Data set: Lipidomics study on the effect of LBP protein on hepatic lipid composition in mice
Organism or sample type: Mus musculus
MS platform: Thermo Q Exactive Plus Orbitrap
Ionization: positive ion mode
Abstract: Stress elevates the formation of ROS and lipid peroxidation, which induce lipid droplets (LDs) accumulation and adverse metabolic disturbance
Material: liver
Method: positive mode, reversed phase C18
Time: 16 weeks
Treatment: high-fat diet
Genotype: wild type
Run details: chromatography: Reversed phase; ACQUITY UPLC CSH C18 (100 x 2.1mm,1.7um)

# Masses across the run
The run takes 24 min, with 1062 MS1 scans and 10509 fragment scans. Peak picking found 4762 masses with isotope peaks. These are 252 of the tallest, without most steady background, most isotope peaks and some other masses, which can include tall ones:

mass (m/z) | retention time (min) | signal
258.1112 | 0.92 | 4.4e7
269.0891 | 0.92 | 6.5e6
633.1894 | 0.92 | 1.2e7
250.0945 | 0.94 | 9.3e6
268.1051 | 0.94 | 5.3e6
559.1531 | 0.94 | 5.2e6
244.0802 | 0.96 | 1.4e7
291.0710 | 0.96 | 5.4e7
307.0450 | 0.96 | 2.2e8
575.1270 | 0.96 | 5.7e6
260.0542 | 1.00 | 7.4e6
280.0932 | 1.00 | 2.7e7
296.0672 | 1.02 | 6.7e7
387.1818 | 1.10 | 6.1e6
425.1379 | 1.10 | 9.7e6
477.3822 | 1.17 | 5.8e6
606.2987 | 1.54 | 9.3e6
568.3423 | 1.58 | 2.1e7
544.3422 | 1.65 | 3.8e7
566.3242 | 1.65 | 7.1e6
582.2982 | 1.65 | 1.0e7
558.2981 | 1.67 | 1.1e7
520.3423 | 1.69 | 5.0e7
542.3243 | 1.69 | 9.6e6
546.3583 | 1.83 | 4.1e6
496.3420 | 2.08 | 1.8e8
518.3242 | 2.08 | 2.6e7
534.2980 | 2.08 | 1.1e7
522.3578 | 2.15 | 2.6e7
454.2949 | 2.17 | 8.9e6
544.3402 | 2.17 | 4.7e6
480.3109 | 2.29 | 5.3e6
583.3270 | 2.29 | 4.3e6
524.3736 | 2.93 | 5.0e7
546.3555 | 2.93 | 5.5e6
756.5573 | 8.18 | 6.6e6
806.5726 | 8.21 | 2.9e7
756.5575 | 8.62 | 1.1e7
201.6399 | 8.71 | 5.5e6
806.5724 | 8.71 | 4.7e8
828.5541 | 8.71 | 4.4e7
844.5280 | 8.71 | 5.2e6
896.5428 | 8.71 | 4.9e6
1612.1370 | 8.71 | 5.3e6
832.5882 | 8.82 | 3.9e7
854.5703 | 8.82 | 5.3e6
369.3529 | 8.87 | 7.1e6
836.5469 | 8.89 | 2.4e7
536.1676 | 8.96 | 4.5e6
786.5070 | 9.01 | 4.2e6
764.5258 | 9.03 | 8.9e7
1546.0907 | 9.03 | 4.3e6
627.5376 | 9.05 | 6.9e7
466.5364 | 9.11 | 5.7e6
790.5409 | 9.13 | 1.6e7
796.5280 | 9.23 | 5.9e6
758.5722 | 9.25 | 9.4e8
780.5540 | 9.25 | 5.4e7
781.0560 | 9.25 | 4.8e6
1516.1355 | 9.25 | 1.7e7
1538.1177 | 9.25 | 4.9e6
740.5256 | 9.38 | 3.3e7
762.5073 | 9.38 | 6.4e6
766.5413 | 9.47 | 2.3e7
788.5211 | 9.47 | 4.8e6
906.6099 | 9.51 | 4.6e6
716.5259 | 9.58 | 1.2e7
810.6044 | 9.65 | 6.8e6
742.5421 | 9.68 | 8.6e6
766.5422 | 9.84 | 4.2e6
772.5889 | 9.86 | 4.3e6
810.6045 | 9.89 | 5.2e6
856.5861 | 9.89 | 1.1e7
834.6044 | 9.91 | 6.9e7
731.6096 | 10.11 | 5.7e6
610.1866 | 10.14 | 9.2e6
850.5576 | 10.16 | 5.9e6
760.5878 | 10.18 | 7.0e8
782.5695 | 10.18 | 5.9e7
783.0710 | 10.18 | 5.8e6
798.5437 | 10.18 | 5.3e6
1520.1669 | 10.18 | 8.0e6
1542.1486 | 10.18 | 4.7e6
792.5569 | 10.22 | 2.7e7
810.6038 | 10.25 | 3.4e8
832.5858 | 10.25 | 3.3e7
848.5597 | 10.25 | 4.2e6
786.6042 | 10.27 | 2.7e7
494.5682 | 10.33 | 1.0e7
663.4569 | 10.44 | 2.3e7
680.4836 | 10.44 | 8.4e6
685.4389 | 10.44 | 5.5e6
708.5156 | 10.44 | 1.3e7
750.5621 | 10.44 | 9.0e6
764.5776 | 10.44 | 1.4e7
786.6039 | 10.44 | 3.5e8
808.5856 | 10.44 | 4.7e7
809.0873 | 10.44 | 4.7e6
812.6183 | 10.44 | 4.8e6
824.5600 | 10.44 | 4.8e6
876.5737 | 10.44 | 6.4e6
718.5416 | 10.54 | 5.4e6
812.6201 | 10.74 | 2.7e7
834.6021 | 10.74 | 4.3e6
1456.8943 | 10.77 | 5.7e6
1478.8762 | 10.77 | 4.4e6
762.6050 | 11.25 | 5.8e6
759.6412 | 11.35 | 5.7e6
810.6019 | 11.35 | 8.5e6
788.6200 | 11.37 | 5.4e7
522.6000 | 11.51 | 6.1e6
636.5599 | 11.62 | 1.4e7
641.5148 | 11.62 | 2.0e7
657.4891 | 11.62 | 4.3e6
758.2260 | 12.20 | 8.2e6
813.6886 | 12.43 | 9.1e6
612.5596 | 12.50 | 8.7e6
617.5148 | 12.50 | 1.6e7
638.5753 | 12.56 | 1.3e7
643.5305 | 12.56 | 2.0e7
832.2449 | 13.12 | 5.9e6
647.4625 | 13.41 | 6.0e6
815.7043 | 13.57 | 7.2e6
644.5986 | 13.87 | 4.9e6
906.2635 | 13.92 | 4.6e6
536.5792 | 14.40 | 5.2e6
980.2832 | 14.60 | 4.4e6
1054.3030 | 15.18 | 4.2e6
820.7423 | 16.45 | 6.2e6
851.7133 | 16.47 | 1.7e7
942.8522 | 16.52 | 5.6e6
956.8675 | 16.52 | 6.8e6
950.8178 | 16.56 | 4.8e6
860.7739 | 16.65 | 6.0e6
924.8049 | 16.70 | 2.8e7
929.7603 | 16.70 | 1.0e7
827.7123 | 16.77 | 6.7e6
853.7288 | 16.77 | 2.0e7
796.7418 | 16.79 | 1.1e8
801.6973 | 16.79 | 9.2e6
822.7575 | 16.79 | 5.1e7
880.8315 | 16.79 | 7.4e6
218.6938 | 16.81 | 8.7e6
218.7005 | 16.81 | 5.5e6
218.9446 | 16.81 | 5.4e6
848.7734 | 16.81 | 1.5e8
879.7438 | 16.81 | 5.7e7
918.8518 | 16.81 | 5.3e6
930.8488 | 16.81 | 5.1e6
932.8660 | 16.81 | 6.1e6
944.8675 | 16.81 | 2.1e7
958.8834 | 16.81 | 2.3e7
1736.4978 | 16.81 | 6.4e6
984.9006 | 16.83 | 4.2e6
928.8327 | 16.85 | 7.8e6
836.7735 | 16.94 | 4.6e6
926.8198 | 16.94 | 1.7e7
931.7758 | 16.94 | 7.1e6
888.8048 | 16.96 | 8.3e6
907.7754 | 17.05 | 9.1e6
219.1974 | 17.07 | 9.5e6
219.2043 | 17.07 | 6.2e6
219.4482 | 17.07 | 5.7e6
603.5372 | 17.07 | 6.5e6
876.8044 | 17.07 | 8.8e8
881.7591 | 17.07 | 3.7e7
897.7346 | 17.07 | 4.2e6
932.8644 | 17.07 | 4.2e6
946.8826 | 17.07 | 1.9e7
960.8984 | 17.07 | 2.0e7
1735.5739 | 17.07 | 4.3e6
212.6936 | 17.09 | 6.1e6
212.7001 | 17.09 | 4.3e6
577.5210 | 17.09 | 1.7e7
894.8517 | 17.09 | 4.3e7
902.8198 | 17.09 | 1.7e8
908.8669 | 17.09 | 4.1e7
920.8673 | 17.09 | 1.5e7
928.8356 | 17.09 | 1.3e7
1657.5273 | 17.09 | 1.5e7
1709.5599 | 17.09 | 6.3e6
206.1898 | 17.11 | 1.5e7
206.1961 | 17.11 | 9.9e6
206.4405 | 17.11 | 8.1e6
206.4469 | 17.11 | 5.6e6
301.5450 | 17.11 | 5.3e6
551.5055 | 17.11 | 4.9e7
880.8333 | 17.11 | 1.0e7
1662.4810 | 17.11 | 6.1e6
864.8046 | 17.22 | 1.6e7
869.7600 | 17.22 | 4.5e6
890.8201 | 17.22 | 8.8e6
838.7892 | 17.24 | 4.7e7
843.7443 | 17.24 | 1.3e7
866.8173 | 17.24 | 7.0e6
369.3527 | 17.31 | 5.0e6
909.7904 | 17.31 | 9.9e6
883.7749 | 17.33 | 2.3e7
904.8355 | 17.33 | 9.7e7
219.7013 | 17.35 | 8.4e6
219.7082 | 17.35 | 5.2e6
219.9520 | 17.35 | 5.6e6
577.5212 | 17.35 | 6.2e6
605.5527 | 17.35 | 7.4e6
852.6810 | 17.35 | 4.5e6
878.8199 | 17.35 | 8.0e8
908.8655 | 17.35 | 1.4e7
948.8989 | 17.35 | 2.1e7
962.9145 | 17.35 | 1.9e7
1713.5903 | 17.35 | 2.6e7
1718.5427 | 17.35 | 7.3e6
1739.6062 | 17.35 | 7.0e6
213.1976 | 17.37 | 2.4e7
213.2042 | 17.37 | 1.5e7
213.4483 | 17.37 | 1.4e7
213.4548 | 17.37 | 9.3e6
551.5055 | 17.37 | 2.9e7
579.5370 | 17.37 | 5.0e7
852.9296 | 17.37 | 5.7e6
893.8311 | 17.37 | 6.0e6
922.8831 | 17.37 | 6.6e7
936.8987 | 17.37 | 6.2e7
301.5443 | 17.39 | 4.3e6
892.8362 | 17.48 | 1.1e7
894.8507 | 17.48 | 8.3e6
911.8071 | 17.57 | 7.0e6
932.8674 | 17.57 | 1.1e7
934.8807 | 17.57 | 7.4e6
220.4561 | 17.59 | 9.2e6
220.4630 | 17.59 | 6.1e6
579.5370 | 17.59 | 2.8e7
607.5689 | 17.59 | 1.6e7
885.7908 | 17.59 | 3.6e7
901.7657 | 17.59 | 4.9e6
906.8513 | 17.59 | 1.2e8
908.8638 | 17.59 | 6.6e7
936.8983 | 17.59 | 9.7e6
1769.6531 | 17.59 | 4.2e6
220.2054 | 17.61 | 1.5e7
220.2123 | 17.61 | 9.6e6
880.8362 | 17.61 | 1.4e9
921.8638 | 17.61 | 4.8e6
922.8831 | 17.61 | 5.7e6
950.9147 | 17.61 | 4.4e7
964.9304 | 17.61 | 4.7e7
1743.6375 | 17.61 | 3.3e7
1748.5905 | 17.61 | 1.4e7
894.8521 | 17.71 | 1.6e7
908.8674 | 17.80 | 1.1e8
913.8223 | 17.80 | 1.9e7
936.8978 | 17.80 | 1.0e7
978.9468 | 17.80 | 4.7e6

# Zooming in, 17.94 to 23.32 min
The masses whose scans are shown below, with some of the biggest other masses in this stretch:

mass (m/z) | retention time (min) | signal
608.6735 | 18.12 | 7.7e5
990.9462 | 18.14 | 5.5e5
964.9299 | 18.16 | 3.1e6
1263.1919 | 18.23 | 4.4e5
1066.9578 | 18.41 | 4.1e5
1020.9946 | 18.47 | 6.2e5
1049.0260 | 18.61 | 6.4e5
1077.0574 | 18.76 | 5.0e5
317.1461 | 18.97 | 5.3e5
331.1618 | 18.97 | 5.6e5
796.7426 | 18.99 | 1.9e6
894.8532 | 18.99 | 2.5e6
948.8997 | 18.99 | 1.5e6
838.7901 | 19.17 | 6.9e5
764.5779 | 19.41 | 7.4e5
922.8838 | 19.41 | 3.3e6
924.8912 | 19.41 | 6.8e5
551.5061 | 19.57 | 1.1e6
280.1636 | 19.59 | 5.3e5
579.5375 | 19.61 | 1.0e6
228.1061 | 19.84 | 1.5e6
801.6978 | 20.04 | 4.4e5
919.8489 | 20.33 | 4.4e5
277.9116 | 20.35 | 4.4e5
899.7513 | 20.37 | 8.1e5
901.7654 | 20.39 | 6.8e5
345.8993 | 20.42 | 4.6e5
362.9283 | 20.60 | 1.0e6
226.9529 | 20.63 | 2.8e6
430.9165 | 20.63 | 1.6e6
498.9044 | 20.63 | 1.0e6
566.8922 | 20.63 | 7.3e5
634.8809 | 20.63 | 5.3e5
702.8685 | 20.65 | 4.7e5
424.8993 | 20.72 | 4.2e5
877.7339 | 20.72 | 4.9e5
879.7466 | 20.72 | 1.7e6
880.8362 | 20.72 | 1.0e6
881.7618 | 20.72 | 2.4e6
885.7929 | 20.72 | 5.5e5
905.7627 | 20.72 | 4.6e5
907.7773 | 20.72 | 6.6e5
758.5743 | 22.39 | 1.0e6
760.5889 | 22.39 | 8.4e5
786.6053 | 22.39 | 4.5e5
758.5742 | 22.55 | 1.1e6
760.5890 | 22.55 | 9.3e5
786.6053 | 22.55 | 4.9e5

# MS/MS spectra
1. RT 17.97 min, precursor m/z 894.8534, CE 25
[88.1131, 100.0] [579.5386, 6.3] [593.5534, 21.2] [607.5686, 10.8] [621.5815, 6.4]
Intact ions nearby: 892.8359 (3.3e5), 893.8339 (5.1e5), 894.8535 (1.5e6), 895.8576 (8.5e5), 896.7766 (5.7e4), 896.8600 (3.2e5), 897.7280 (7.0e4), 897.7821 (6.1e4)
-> Composition C56H112NO6+; not identified further. Class: Glycerolipids.
Fragment ions: m/z 579.5386 C37H71O4+; m/z 593.5534 C38H73O4+

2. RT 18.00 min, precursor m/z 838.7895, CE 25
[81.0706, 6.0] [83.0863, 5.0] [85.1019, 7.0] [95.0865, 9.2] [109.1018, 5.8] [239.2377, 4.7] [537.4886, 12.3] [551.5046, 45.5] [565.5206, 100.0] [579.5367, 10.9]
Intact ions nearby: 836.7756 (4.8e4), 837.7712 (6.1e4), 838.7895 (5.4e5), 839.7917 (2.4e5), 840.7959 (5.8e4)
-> [M+NH4]+ of TG 49:0, C52H100O6 (rule-based lipid annotation).
Fragment ions: m/z 81.0706 C6H9+; m/z 83.0863 C6H11+; m/z 85.1019 C6H13+; m/z 95.0865 C7H11+; m/z 109.1018 C8H13+

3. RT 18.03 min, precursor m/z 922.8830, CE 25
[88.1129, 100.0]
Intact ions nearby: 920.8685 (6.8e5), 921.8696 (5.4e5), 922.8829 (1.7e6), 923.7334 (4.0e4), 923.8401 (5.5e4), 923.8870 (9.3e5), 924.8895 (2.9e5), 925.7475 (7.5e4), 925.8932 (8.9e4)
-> Composition C58H116NO6+; not identified further. Class: Glycerolipids.

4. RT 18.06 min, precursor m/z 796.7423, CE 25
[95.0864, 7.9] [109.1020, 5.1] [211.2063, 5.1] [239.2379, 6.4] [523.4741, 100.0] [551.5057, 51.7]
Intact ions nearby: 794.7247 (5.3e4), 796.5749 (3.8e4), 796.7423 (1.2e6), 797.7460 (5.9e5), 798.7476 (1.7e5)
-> [M+NH4]+ of TG 46:0, C49H94O6 (rule-based lipid annotation). Only the total of carbons and double bonds is known.
Fragment ions: m/z 95.0864 C7H11+; m/z 109.1020 C8H13+

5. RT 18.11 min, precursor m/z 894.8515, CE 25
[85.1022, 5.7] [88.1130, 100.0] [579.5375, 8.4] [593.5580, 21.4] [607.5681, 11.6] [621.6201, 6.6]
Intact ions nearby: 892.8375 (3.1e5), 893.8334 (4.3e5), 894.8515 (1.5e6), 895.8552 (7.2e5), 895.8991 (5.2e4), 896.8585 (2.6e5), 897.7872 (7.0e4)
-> Composition C56H112NO6+; not identified further. Class: Glycerolipids.
Fragment ions: m/z 85.1022 C6H13+; m/z 579.5375 C37H71O4+

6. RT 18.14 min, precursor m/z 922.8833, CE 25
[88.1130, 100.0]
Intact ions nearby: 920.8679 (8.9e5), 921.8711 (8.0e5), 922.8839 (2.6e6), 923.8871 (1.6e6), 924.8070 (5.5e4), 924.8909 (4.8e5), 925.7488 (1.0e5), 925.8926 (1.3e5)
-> Composition C58H116NO6+; not identified further. Class: Glycerolipids.

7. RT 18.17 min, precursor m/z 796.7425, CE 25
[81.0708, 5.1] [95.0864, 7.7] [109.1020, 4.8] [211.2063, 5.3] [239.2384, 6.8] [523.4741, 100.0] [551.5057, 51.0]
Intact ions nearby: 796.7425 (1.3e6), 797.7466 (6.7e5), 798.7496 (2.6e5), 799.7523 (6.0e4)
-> Lipid: TG 46:0 (C49H94O6, [M+NH4]+).
Fragment ions: m/z 81.0708 C6H9+; m/z 95.0864 C7H11+; m/z 109.1020 C8H13+; m/z 239.2384 C16H31O+

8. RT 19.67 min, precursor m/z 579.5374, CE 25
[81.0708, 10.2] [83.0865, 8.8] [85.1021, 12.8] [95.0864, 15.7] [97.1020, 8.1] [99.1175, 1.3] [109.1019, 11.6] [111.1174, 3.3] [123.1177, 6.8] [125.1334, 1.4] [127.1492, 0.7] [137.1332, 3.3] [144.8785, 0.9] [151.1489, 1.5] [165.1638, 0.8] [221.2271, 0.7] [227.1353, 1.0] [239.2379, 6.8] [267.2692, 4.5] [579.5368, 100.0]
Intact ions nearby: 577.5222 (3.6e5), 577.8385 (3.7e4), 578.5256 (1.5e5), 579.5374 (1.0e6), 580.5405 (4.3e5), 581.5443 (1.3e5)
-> Composition C37H71O4+; not identified further. Class: Glycerolipids.
Fragment ions: m/z 81.0708 C6H9+; m/z 83.0865 C6H11+; m/z 85.1021 C6H13+; m/z 95.0864 C7H11+; m/z 97.1020 C7H13+; m/z 99.1175 C7H15+; m/z 109.1019 C8H13+; m/z 111.1174 C8H15+; m/z 123.1177 C9H15+; m/z 125.1334 C9H17+; m/z 127.1492 C9H19+; m/z 137.1332 C10H17+; m/z 151.1489 C11H19+; m/z 579.5368 C37H71O4+ precursor

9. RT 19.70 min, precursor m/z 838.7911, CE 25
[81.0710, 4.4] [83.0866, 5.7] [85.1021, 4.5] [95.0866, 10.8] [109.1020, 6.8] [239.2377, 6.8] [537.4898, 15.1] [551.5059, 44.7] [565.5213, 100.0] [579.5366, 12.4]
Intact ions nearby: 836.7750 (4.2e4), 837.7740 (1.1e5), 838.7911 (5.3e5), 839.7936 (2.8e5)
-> Lipid: TG 49:0 (C52H100O6, [M+NH4]+).
Fragment ions: m/z 81.0710 C6H9+; m/z 83.0866 C6H11+; m/z 85.1021 C6H13+; m/z 95.0866 C7H11+; m/z 109.1020 C8H13+

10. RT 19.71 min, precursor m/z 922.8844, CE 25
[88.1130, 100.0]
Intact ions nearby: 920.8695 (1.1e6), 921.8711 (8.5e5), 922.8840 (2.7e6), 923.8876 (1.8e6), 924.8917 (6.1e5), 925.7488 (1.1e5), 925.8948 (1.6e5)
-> Composition C58H116NO6+; not identified further. Class: Glycerolipids.

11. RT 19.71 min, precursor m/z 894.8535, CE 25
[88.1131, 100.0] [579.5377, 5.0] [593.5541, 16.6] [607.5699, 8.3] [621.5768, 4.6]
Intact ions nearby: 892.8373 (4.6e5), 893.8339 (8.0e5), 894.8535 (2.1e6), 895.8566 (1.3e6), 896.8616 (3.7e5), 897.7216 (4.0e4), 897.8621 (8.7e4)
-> Composition C56H112NO6+; not identified further. Class: Glycerolipids.
Fragment ions: m/z 579.5377 C37H71O4+; m/z 593.5541 C38H73O4+; m/z 607.5699 C39H75O4+

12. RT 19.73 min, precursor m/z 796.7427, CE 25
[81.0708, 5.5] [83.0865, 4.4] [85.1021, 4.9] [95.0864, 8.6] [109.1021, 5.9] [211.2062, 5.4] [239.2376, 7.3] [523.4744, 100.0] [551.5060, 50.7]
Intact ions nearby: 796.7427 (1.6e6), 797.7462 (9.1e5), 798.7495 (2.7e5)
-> triacylglycerol; TG 46:0; C49H94O6; [M+NH4]+.
Fragment ions: m/z 81.0708 C6H9+; m/z 83.0865 C6H11+; m/z 85.1021 C6H13+; m/z 95.0864 C7H11+; m/z 109.1021 C8H13+; m/z 551.5060 C35H67O4+

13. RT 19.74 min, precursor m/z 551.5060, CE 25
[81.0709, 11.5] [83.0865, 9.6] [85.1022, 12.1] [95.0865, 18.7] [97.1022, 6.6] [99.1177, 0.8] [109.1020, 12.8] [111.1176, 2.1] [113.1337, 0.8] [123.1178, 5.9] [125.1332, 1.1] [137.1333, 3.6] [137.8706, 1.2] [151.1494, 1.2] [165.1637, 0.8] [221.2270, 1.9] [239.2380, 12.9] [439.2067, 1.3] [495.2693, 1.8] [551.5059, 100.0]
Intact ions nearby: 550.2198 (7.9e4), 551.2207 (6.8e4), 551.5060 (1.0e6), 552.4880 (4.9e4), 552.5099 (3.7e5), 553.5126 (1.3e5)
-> Composition C35H67O4+; not identified further. Class: Glycerolipids.
Fragment ions: m/z 81.0709 C6H9+; m/z 83.0865 C6H11+; m/z 85.1022 C6H13+; m/z 95.0865 C7H11+; m/z 97.1022 C7H13+; m/z 99.1177 C7H15+; m/z 109.1020 C8H13+; m/z 111.1176 C8H15+; m/z 113.1337 C8H17+; m/z 123.1178 C9H15+; m/z 125.1332 C9H17+; m/z 137.1333 C10H17+; m/z 151.1494 C11H19+; m/z 239.2380 C16H31O+; m/z 551.5059 C35H67O4+ precursor

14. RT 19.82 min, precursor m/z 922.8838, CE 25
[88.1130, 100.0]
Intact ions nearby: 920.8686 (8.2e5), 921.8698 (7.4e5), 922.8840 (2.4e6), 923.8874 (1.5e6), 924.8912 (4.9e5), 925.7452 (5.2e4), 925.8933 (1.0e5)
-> Composition C58H116NO6+; not identified further. Class: Glycerolipids.

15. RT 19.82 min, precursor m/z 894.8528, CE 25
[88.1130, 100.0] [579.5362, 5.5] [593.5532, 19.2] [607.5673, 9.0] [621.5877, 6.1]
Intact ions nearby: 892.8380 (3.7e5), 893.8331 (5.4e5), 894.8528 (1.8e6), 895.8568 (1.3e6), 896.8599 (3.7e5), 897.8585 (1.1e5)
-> Composition C56H112NO6+; not identified further. Class: Glycerolipids.
Fragment ions: m/z 593.5532 C38H73O4+; m/z 621.5877 C40H77O4+

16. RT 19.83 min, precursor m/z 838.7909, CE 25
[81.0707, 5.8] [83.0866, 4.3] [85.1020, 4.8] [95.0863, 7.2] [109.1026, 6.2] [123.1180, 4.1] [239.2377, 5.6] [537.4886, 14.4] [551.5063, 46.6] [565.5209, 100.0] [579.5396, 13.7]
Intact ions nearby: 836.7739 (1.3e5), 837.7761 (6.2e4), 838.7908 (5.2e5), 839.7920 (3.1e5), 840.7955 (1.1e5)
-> Level 3: TG 49:0 | C52H100O6 | [M+NH4]+.
Fragment ions: m/z 81.0707 C6H9+; m/z 83.0866 C6H11+; m/z 85.1020 C6H13+; m/z 95.0863 C7H11+; m/z 109.1026 C8H13+; m/z 123.1180 C9H15+; m/z 551.5063 C35H67O4+; m/z 579.5396 C37H71O4+

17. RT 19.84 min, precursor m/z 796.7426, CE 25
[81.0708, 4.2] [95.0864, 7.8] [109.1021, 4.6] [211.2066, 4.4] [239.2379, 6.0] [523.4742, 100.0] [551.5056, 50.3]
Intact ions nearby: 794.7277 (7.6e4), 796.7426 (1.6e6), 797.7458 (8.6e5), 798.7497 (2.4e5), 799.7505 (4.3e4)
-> triacylglycerol; TG 46:0; C49H94O6; [M+NH4]+.
Fragment ions: m/z 81.0708 C6H9+; m/z 95.0864 C7H11+; m/z 109.1021 C8H13+; m/z 211.2066 C14H27O+; m/z 239.2379 C16H31O+

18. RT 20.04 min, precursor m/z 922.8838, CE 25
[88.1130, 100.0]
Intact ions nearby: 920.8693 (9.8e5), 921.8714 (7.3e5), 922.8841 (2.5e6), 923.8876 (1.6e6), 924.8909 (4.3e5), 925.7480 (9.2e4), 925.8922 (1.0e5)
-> Tentative composition C58H116NO6+. Class: Glycerolipids.

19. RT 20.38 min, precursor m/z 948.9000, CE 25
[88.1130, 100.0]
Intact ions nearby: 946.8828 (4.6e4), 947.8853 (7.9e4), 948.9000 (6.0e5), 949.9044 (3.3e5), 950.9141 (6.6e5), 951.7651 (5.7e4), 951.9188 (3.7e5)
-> Tentative composition C60H118NO6+. Class: Glycerolipids.

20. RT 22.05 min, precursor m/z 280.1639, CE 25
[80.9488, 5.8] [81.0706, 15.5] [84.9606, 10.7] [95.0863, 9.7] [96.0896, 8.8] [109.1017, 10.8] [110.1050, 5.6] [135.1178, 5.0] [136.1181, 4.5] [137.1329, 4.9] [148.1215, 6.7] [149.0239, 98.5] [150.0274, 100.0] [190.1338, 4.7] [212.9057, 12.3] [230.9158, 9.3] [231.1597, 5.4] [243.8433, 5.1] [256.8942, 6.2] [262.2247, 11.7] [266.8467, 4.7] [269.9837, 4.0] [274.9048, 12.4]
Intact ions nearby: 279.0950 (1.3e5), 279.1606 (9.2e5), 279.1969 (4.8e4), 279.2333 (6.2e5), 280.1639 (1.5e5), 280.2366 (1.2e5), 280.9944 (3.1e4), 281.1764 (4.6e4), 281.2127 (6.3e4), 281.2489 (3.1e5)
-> Composition C16H23O4+; not identified further. What was isolated is the M+1 isotope of that ion. The spectrum may be mixed.

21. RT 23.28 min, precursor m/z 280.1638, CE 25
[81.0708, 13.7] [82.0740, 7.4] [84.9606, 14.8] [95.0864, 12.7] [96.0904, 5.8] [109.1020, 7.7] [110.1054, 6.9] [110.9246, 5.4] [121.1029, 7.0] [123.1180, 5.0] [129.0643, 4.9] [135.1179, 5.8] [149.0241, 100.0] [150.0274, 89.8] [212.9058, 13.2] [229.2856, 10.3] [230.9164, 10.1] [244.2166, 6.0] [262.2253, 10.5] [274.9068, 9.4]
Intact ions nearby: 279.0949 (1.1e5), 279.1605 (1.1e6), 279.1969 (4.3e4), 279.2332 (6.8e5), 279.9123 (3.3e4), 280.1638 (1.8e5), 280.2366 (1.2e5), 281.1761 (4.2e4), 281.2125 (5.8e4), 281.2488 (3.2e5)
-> Composition C16H23O4+; not identified further. What was isolated is the M+1 isotope of that ion. The spectrum may be mixed.

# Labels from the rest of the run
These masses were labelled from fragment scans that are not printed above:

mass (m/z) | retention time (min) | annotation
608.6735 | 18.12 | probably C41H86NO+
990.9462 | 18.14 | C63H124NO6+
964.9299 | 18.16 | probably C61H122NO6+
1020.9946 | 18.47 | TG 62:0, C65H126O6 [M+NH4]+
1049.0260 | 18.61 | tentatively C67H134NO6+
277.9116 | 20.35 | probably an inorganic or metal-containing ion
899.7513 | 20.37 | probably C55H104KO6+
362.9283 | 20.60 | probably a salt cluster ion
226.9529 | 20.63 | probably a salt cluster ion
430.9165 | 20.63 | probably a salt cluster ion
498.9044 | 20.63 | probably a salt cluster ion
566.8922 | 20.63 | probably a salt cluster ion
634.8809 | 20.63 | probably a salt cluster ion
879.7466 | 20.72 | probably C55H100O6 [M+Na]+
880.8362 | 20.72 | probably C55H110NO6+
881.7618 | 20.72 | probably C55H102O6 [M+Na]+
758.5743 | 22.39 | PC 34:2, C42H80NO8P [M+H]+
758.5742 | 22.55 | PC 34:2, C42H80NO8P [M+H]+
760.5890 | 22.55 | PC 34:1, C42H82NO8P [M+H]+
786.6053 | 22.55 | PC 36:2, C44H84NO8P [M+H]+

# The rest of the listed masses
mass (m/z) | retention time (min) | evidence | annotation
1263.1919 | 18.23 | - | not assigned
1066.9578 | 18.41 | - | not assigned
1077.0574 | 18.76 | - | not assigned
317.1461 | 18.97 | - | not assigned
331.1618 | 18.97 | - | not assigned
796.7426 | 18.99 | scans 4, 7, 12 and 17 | TG 46:0, C49H94O6 [M+NH4]+
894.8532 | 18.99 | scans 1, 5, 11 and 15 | C56H112NO6+
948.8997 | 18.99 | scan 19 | tentatively C60H118NO6+
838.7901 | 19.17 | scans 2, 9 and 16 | TG 49:0, C52H100O6 [M+NH4]+
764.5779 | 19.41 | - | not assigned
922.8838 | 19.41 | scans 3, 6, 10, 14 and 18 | C58H116NO6+
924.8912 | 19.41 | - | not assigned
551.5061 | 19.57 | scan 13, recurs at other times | C35H67O4+ (perhaps background, or a peak's tail)
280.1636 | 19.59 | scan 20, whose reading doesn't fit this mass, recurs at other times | not assigned (perhaps background, or a peak's tail)
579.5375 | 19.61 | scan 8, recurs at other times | C37H71O4+ (perhaps background, or a peak's tail)
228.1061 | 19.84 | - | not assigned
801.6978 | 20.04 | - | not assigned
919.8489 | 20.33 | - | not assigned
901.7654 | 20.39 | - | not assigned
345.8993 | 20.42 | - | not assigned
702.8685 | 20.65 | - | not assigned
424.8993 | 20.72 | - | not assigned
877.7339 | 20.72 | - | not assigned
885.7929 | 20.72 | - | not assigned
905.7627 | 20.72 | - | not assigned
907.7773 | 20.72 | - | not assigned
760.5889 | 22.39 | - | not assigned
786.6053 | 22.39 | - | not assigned